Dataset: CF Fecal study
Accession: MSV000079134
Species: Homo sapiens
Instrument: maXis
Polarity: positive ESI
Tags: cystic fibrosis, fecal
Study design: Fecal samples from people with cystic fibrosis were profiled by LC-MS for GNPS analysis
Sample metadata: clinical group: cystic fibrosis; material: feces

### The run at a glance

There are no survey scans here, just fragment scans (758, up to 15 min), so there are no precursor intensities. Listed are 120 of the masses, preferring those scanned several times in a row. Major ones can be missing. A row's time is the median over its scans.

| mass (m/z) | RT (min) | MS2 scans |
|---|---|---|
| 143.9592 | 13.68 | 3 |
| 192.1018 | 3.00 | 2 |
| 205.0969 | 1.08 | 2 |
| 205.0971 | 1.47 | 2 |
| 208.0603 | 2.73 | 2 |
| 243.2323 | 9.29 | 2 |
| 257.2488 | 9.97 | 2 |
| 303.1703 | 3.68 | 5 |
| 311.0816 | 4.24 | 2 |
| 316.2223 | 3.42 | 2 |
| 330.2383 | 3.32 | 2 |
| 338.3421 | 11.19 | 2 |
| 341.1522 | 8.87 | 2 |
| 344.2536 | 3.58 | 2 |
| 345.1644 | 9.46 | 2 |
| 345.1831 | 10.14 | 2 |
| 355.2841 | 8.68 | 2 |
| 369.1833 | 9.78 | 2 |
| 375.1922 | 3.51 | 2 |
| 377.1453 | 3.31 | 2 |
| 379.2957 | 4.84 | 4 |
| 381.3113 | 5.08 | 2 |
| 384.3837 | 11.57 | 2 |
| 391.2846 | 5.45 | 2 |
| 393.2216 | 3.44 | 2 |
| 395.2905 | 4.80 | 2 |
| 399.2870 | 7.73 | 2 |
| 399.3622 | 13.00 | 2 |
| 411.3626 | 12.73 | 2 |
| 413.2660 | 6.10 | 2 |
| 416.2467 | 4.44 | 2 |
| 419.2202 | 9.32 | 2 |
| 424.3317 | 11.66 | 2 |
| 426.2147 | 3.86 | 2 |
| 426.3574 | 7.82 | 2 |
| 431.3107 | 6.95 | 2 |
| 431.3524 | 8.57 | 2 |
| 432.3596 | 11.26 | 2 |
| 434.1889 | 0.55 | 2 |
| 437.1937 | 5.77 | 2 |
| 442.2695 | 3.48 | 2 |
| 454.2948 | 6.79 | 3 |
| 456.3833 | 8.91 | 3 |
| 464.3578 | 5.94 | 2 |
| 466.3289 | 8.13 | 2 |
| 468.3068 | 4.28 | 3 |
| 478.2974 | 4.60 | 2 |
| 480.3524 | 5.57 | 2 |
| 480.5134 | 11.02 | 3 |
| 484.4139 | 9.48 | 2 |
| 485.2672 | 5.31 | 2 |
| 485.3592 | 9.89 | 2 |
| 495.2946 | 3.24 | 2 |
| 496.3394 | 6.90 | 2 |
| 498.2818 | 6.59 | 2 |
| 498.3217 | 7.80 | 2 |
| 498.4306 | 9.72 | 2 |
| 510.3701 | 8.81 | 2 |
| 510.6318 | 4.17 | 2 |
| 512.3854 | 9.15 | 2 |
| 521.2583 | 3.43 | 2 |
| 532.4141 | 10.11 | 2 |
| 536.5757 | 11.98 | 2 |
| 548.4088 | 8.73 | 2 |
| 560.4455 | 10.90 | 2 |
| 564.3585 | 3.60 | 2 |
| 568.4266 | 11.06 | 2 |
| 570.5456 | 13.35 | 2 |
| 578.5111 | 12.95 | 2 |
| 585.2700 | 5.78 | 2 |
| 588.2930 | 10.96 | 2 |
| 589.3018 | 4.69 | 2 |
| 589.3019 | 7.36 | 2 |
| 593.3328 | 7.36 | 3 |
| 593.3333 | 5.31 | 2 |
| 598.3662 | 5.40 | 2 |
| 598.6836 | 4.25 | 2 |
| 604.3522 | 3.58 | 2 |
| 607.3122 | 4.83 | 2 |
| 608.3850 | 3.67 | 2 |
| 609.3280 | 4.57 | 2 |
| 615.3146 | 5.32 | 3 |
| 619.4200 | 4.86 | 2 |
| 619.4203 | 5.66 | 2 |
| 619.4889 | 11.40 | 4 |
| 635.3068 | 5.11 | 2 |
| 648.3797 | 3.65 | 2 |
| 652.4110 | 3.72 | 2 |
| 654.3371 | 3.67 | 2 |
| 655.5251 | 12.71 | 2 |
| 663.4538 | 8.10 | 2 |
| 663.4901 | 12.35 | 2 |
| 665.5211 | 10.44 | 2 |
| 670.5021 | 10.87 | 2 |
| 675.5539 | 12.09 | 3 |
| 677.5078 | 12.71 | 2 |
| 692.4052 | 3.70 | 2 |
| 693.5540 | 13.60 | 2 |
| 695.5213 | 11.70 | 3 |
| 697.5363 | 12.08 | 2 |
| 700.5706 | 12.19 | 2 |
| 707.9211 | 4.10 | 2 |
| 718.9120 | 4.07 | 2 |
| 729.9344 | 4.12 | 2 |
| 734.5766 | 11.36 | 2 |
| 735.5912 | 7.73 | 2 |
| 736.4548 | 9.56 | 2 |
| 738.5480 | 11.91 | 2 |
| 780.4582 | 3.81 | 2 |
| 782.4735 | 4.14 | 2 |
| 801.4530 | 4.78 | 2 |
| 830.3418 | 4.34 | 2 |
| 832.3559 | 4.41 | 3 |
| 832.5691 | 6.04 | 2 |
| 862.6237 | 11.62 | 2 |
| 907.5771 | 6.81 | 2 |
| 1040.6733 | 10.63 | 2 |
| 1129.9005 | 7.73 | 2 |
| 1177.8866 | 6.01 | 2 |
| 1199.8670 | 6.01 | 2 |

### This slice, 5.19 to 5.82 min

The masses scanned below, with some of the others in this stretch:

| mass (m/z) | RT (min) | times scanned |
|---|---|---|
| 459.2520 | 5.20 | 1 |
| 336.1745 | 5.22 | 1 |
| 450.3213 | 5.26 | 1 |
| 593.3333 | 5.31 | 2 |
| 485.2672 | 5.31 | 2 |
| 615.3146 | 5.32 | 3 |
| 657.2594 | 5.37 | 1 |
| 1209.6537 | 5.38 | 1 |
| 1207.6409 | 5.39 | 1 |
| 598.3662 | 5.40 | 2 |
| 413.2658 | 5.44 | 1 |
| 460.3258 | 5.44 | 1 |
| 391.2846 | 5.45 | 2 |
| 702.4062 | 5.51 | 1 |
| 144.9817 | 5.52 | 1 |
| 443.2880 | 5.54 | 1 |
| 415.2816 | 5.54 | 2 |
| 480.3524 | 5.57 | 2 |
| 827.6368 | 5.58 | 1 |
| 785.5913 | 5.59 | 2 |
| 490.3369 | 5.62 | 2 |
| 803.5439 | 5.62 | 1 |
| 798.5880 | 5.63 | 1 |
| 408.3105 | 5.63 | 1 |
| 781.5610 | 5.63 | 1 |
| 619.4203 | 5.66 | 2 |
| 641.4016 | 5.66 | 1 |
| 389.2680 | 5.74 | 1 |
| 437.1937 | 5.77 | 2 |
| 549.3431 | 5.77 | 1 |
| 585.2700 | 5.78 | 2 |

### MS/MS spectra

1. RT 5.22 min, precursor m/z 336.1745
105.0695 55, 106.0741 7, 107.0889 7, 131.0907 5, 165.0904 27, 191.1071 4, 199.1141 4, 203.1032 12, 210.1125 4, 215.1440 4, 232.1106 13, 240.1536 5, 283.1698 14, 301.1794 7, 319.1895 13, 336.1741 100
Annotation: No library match. Formula candidates: C17H26N3O2S+ 0.32. Low-mass fragments fit 105.0695 C8H9+.

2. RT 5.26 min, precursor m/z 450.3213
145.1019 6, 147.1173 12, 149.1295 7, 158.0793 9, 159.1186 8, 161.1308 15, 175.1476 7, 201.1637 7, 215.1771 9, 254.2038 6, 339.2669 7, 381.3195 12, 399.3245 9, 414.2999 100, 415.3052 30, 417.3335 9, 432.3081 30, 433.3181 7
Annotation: Formula C26H43NO5, ion [M+H]+. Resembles Glycoursodeoxycholic acid (CC(CCC(=O)NCC(=O)O)C1CCC2C3C(O)CC4CC(O)CCC4(C)C3CCC12C) but not peak for peak; possibly an isomer. Class: Lipids and lipid-like molecules / Steroids and steroid derivatives.
Peak formulas, by exact mass:
  432.3081: C26H42NO4+ (loss of H2O)
  414.2999: C26H40NO3+ (loss of 2 H2O)
  339.2669: C24H35O+
  201.1637: C15H21+
  175.1476: C13H19+
  147.1173: C11H15+

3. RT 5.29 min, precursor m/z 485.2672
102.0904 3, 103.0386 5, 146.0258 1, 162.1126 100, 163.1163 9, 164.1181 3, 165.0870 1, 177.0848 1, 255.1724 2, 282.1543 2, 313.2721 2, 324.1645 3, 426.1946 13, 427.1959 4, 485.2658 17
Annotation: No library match. No formula scored well. Losses from the precursor: C3H9N to 426.1946. Low-mass fragments fit 103.0386 C4H7O3+.

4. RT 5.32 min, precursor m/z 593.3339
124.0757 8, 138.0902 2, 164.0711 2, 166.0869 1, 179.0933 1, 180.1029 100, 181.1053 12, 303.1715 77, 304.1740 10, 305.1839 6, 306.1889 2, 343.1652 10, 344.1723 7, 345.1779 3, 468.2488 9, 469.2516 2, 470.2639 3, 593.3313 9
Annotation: Tentatively Urobilinogen, CCC1=C(C)C(Cc2[nH]c(Cc3[nH]c(CC4NC(=O)C(C)=C4CC)c(C)c3CCC(=O)O)c(CCC(=O)O)c2C)NC1=O (C33H44N4O6, [M+H]+). Likely class: Tetrapyrroles and derivatives.
Peak formulas, by exact mass:
  593.3313: C33H45N4O6+ (precursor)
  468.2488: C26H34N3O5+ (loss of C7H11NO)
  343.1652: C19H23N2O4+
  303.1715: C17H23N2O3+
  180.1029: C10H14NO2+
  124.0757: C7H10NO+
Chance of each structure for C33H44N4O6 [M+H]+:
  Urobilinogen, CCC1=C(C)C(Cc2[nH]c(Cc3[nH]c(CC4NC(=O)C(C)=C4CC)c(C)c3CCC(=O)O)c(CCC(=O)O)c2C)NC1=O (0.65)
  CCC1=C(C)C(Cc2[nH]c(Cc3[nH]c(CC4NC(=O)C(CC)=C4C)c(C)c3CCC(=O)O)c(CCC(=O)O)c2C)NC1=O (0.06)
  none of these (0.29)

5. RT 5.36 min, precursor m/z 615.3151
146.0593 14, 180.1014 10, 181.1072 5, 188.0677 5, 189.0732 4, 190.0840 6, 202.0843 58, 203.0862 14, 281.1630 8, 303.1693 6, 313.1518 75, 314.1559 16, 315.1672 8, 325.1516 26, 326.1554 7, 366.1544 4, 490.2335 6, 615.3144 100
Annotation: Elutes with scan 4, and together they fit one molecule, C33H44N4O6, as [M+H]+ there and [M+Na]+ here. [M+Na]+ of C33H44N4O6, probably Urobilinogen, CCC1=C(C)C(Cc2[nH]c(Cc3[nH]c(CC4NC(=O)C(C)=C4CC)c(C)c3CCC(=O)O)c(CCC(=O)O)c2C)NC1=O. Likely class: Tetrapyrroles and derivatives.
Peak formulas, by exact mass:
  615.3144: C33H44N4NaO6+ (precursor)
  202.0843: C10H13NNaO2+
  190.0840: C9H13NNaO2+
  180.1014: C10H14NO2+
  146.0593: C9H8NO+
Chance of each structure for C33H44N4O6 [M+Na]+:
  Urobilinogen, CCC1=C(C)C(Cc2[nH]c(Cc3[nH]c(CC4NC(=O)C(C)=C4CC)c(C)c3CCC(=O)O)c(CCC(=O)O)c2C)NC1=O (0.71)
  CCC1=C(C)C(Cc2[nH]c(Cc3[nH]c(CC4NC(=O)C(CC)=C4C)c(C)c3CCC(=O)O)c(CCC(=O)O)c2C)NC1=O (0.08)
  none of these (0.21)

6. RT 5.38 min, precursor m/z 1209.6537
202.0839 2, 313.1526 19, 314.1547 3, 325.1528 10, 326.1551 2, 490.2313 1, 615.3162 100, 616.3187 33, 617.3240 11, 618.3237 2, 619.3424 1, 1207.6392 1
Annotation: Ion formula probably C66H88N8NaO12+. The selected precursor is its M+2 isotope peak.

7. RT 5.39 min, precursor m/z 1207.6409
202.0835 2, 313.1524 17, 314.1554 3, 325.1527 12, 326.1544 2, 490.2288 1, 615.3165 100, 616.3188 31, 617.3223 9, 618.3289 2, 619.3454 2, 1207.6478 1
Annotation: Appears at about the same time as scan 5, and the two masses fit one molecule, C33H44N4O6, as [M+Na]+ there and [2M+Na]+ here. So this ion is probably C66H88N8NaO12+.

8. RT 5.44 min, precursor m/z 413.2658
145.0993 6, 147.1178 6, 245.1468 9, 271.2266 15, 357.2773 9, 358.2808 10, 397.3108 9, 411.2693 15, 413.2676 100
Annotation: Ion formula probably C24H38NaO4+.

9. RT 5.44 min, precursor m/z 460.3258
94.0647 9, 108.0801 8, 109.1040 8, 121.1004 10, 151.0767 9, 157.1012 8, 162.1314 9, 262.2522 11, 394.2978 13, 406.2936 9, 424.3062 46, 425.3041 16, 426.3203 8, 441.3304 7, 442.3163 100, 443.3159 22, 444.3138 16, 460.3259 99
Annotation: C24H46NO7+; most likely C24H45NO7 as [M+H]+. No structure assigned.
Peak formulas, by exact mass:
  460.3259: C24H46NO7+ (precursor)
  442.3163: C24H44NO6+ (loss of H2O)
  424.3062: C24H42NO5+ (loss of 2 H2O)
  406.2936: C24H40NO4+ (loss of 3 H2O)
  394.2978: C23H40NO4+
  262.2522: C18H32N+ (loss of C6H14O7)
  157.1012: C12H13+
  121.1004: C9H13+
  108.0801: C7H10N+
  94.0647: C6H8N+

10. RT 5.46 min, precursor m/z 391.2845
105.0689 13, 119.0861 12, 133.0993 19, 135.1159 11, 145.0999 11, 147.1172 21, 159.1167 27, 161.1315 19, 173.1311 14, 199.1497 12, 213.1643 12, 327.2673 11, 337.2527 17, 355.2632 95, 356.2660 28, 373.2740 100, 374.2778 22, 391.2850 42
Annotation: Composition C24H39O4+; not identified further. Likely class: Steroids and steroid derivatives.
Peak formulas, by exact mass:
  391.2850: C24H39O4+ (precursor)
  373.2740: C24H37O3+ (loss of H2O)
  355.2632: C24H35O2+ (loss of 2 H2O)
  337.2527: C24H33O+ (loss of 3 H2O)
  327.2673: C23H35O+ (loss of CH2O2 + H2O)
  213.1643: C16H21+ (loss of C8H18O4)
  161.1315: C12H17+
  159.1167: C12H15+
  147.1172: C11H15+
  145.0999: C11H13+
  135.1159: C10H15+
  119.0861: C9H11+
  105.0689: C8H9+
Chance of each structure:
  3beta-Hydroxy-11-oxo-5beta-cholan-24-oic Acid, CC(CCC(=O)O)C1CCC2C3CCC4CC(O)CCC4(C)C3C(=O)CC12C as [M+H]+ (0.06)
  cholic acid, CC(CCC(=O)O)C1CCC2C3C(O)CC4CC(O)CCC4(C)C3CC(O)C12C as [M+H-H2O]+ (0.04)
  3a,7k-chenodeoxy-cholic-acid, CC(CCC(=O)O)C1CCC2C3C(=O)CC4CC(O)CCC4(C)C3CCC12C as [M+H]+ (0.04)
  none of these (0.86)

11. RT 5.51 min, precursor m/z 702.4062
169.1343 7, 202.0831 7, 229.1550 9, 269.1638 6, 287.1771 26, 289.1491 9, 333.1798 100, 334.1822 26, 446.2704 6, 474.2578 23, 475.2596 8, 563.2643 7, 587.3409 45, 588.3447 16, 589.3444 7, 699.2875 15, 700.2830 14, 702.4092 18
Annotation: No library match. Formula candidates: C40H53FN5O5+ 0.09. Low-mass fragments fit 169.1343 C9H17N2O+.

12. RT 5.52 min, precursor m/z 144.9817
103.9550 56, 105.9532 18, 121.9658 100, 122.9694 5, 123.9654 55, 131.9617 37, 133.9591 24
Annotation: Likely inorganic or metal-containing ion.

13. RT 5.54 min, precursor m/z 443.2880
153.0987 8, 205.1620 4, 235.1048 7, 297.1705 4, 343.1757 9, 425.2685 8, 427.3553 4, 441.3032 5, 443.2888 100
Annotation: Composition C24H40N2NaO4+; not identified further. This ion alone may not settle the call.
Peak formulas, by exact mass:
  443.2888: C24H40N2NaO4+ (precursor)
  343.1757: C18H26NNaO4+•
  297.1705: C17H24NNaO2+•
  235.1048: C10H16N2NaO3+
  153.0987: C6H14N2NaO+

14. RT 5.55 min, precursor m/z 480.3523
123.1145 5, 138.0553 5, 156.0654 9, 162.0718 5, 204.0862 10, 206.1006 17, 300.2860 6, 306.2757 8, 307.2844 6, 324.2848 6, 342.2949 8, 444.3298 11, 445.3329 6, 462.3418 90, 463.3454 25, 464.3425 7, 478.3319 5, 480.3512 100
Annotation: Ion formula probably C24H50NO8+. A better scan would help confirm this.
Peak formulas, by exact mass:
  480.3512: C24H50NO8+ (precursor)
  462.3418: C24H48NO7+ (loss of H2O)
  444.3298: C24H46NO6+ (loss of 2 H2O)
  204.0862: C8H14NO5+
  156.0654: C7H10NO3+
  138.0553: C7H8NO2+

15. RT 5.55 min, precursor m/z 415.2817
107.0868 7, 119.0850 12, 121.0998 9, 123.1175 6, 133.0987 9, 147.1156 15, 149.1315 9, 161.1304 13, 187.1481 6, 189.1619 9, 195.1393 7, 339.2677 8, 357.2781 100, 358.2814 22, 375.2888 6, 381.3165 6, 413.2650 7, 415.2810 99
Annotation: Tentative: ChenoDeoxyCholic acid (C24H40O4, [M+Na]+), CC(CCC(=O)O)C1CCC2C3C(O)CC4CC(O)CCC4(C)C3CCC12C, or a close isomer. Could also be Deoxycholic acid (CC(CCC(=O)O)C1CCC2C3CCC4CC(O)CCC4(C)C3CC(O)C12C).
Peak formulas, by exact mass:
  415.2810: C24H40NaO4+ (precursor)
  187.1481: C14H19+
  149.1315: C11H17+
  147.1156: C11H15+
  123.1175: C9H15+
  119.0850: C9H11+

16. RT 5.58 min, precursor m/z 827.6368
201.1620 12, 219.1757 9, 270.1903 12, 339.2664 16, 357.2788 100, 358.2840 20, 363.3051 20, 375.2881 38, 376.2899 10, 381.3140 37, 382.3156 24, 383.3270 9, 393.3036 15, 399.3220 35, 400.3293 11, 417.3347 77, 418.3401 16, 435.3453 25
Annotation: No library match. No formula scored well.

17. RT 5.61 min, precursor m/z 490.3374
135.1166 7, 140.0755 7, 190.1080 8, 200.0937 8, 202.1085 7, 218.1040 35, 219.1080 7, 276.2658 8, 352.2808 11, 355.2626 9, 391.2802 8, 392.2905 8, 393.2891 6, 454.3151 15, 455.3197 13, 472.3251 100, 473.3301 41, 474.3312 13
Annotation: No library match. No formula scored well. Losses from the precursor: H2O to 472.3251, 2 H2O to 454.3151. Low-mass fragments fit 135.1166 C10H15+.

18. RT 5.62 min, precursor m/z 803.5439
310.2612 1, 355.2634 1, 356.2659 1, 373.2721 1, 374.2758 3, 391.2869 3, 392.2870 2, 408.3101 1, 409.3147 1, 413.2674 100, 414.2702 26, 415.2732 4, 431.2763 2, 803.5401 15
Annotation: Composition C48H76NaO8+; not identified further.

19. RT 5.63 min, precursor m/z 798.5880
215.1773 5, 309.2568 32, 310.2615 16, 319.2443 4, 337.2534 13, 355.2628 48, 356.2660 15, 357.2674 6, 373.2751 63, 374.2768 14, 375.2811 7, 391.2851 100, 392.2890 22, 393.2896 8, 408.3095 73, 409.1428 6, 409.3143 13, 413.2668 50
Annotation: Ion formula probably C48H80NO8+. This ion alone may not settle the call.
Peak formulas, by exact mass:
  413.2668: C26H37O4+
  408.3095: C24H42NO4+
  391.2851: C24H39O4+
  373.2751: C24H37O3+
  355.2628: C24H35O2+
  337.2534: C24H33O+
  309.2568: C23H33+

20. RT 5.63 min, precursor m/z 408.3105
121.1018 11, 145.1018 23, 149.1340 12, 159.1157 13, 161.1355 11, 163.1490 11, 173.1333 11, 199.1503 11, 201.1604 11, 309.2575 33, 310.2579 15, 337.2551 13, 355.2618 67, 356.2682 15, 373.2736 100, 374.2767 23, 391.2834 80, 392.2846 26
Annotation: Composition C24H42NO4+; not identified further.
Peak formulas, by exact mass:
  391.2834: C24H39O4+ (loss of NH3)
  373.2736: C24H37O3+ (loss of H2O + NH3)
  356.2682: C24H36O2+•
  355.2618: C24H35O2+ (loss of 2 H2O + NH3)
  309.2575: C23H33+
  173.1333: C13H17+
  163.1490: C12H19+
  159.1157: C12H15+
  145.1018: C11H13+
  121.1018: C9H13+

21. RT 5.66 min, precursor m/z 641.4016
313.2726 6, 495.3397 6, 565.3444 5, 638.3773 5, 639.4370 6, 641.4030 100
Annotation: Composition C36H58NaO8+; not identified further. This ion alone may not settle the call.

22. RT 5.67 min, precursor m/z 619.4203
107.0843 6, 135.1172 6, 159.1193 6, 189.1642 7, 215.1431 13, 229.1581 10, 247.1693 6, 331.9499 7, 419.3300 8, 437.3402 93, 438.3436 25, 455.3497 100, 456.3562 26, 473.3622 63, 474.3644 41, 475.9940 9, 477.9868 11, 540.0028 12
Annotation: C36H59O8+; most likely C36H58O8 as [M+H]+. No structure assigned.
Peak formulas, by exact mass:
  473.3622: C30H49O4+ (loss of C6H10O4)
  456.3562: C30H48O3+•
  455.3497: C30H47O3+ (loss of C6H12O5)
  437.3402: C30H45O2+ (loss of C6H14O6)
  247.1693: C16H23O2+
  229.1581: C16H21O+
  215.1431: C15H19O+
  189.1642: C14H21+
  135.1172: C10H15+
  107.0843: C8H11+

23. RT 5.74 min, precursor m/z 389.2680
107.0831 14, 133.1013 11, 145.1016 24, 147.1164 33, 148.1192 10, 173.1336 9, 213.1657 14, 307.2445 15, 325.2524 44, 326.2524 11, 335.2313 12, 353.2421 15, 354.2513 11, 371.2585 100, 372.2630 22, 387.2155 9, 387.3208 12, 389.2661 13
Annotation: [M+H]+ of C24H36O4; a weak lead is 3,12-Diketocholanic acid, CC(CCC(=O)O)C1CCC2C3CCC4CC(=O)CCC4(C)C3CC(=O)C12C or something close to it. Likely class: Steroids and steroid derivatives.
Peak formulas, by exact mass:
  389.2661: C24H37O4+ (precursor)
  371.2585: C24H35O3+ (loss of H2O)
  325.2524: C23H33O+ (loss of CH2O2 + H2O)
  173.1336: C13H17+
  147.1164: C11H15+
  145.1016: C11H13+
  133.1013: C10H13+
Chance of each structure for C24H36O4 [M+H]+:
  3,12-Diketocholanic acid, CC(CCC(=O)O)C1CCC2C3CCC4CC(=O)CCC4(C)C3CC(=O)C12C (0.32)
  7,12-Dioxo-5beta-cholan-24-oic acid, CC(CCC(=O)O)C1CCC2C3C(=O)CC4CCCCC4(C)C3CC(=O)C12C (0.05)
  none of these (0.63)

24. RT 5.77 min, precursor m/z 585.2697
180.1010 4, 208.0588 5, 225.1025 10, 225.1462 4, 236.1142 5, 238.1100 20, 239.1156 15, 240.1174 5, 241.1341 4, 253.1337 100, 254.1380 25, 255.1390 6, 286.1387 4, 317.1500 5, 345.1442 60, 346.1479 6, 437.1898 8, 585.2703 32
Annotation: C33H37N4O6+; most likely C33H36N4O6 as [M+H]+. No structure assigned.
Peak formulas, by exact mass:
  585.2703: C33H37N4O6+ (precursor)
  345.1442: C18H21N2O5+
  317.1500: C17H21N2O4+
  253.1337: C16H17N2O+
  241.1341: C15H17N2O+
  239.1156: C12H17NO4+•
  238.1100: C15H14N2O+•
  236.1142: C9H18NO6+
  225.1025: C14H13N2O+
Chance of each structure for C33H36N4O6 [M+H]+:
  C=CC1=C(C)C(=Cc2[nH]c(Cc3[nH]c(C=C4NC(=O)C(C)=C4CCC(=O)O)c(CCC(=O)O)c3C)c(C)c2C=C)NC1=O (0.07)
  C=CC1=C(C)C(=O)NC1=Cc1[nH]c(Cc2[nH]c(C=C3NC(=O)C(C)=C3CCC(=O)O)c(CCC(=O)O)c2C)c(C)c1C=C (0.06)
  C=CC1=C(C)C(=O)NC1=Cc1[nH]c(Cc2[nH]c(C=C3NC(=O)C(C)=C3CCC(=O)O)c(CCC(=O)O)c2C)c(C=C)c1C (0.05)
  none of these (0.82)

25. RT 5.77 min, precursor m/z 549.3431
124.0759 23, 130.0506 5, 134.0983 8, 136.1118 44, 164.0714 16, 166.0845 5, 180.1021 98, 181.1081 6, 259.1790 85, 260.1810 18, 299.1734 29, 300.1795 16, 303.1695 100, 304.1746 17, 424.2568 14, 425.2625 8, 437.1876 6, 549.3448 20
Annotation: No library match. No formula scored well. Low-mass fragments fit 136.1118 C9H14N+, 130.0506 C5H8NO3+.

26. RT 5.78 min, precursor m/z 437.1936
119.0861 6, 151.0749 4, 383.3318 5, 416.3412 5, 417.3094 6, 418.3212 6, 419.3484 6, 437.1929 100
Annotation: Ion formula probably C24H30NaO6+. A better scan would help confirm this.

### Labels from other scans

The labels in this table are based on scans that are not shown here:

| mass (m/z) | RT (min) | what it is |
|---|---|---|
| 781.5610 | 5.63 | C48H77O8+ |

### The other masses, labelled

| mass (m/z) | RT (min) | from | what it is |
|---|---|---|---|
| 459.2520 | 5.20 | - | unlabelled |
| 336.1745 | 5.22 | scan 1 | unlabelled |
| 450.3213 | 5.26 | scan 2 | tentatively Glycoursodeoxycholic acid or an isomer, C26H43NO5 [M+H]+ |
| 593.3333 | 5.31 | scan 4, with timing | probably [M+H]+ of the molecule that gives 615.3146 (likely Urobilinogen) |
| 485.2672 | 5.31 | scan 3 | unlabelled |
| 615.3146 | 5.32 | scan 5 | likely Urobilinogen, C33H44N4O6 [M+Na]+ |
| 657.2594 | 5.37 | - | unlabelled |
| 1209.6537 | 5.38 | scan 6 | perhaps an isotope peak of C66H88N8NaO12+ |
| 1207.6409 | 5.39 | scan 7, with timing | probably [2M+Na]+ of the molecule that gives 615.3146 (likely Urobilinogen) |
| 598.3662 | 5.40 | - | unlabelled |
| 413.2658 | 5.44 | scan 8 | tentatively C24H38NaO4+ |
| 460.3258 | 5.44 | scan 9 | probably C24H45NO7 [M+H]+ |
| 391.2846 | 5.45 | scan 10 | C24H39O4+ |
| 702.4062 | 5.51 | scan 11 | unlabelled |
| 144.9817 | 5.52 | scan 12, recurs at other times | probably an inorganic or metal-containing ion (perhaps background, or a peak's tail) |
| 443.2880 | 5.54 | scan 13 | probably C24H40N2NaO4+ |
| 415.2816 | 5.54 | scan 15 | tentatively ChenoDeoxyCholic acid or an isomer, C24H40O4 [M+Na]+ |
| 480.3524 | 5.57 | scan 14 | tentatively C24H50NO8+ |
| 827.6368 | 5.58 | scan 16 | unlabelled |
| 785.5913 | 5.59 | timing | probably [2M+H]+ of the molecule that gives 415.2816 (tentatively ChenoDeoxyCholic acid or an isomer) |
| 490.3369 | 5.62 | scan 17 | unlabelled |
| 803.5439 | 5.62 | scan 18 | C48H76NaO8+ |
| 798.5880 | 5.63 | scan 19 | tentatively C48H80NO8+ |
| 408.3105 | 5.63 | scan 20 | C24H42NO4+ |
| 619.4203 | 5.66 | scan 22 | probably C36H58O8 [M+H]+ |
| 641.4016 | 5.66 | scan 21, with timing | probably [M+Na]+ of the molecule that gives 619.4203 (C36H58O8) |
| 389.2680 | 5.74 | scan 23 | tentatively 3,12-Diketocholanic acid or an isomer, C24H36O4 [M+H]+ |
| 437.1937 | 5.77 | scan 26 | tentatively C24H30NaO6+ |
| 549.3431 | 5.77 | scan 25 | unlabelled |
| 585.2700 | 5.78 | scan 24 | probably C33H36N4O6 [M+H]+ |

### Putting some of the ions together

- At 5.32 min, 3 masses probably come from one molecule, likely Urobilinogen (C33H44N4O6): 615.3146 [M+Na]+, 593.3333 [M+H]+ and 1207.6409 [2M+Na]+.
- At 5.54 min, 2 masses probably come from one molecule, tentatively ChenoDeoxyCholic acid or an isomer (C24H40O4): 415.2816 [M+Na]+ and 785.5913 [2M+H]+.
- At 5.66 min, 2 masses probably come from one molecule, C36H58O8: 619.4203 [M+H]+ and 641.4016 [M+Na]+.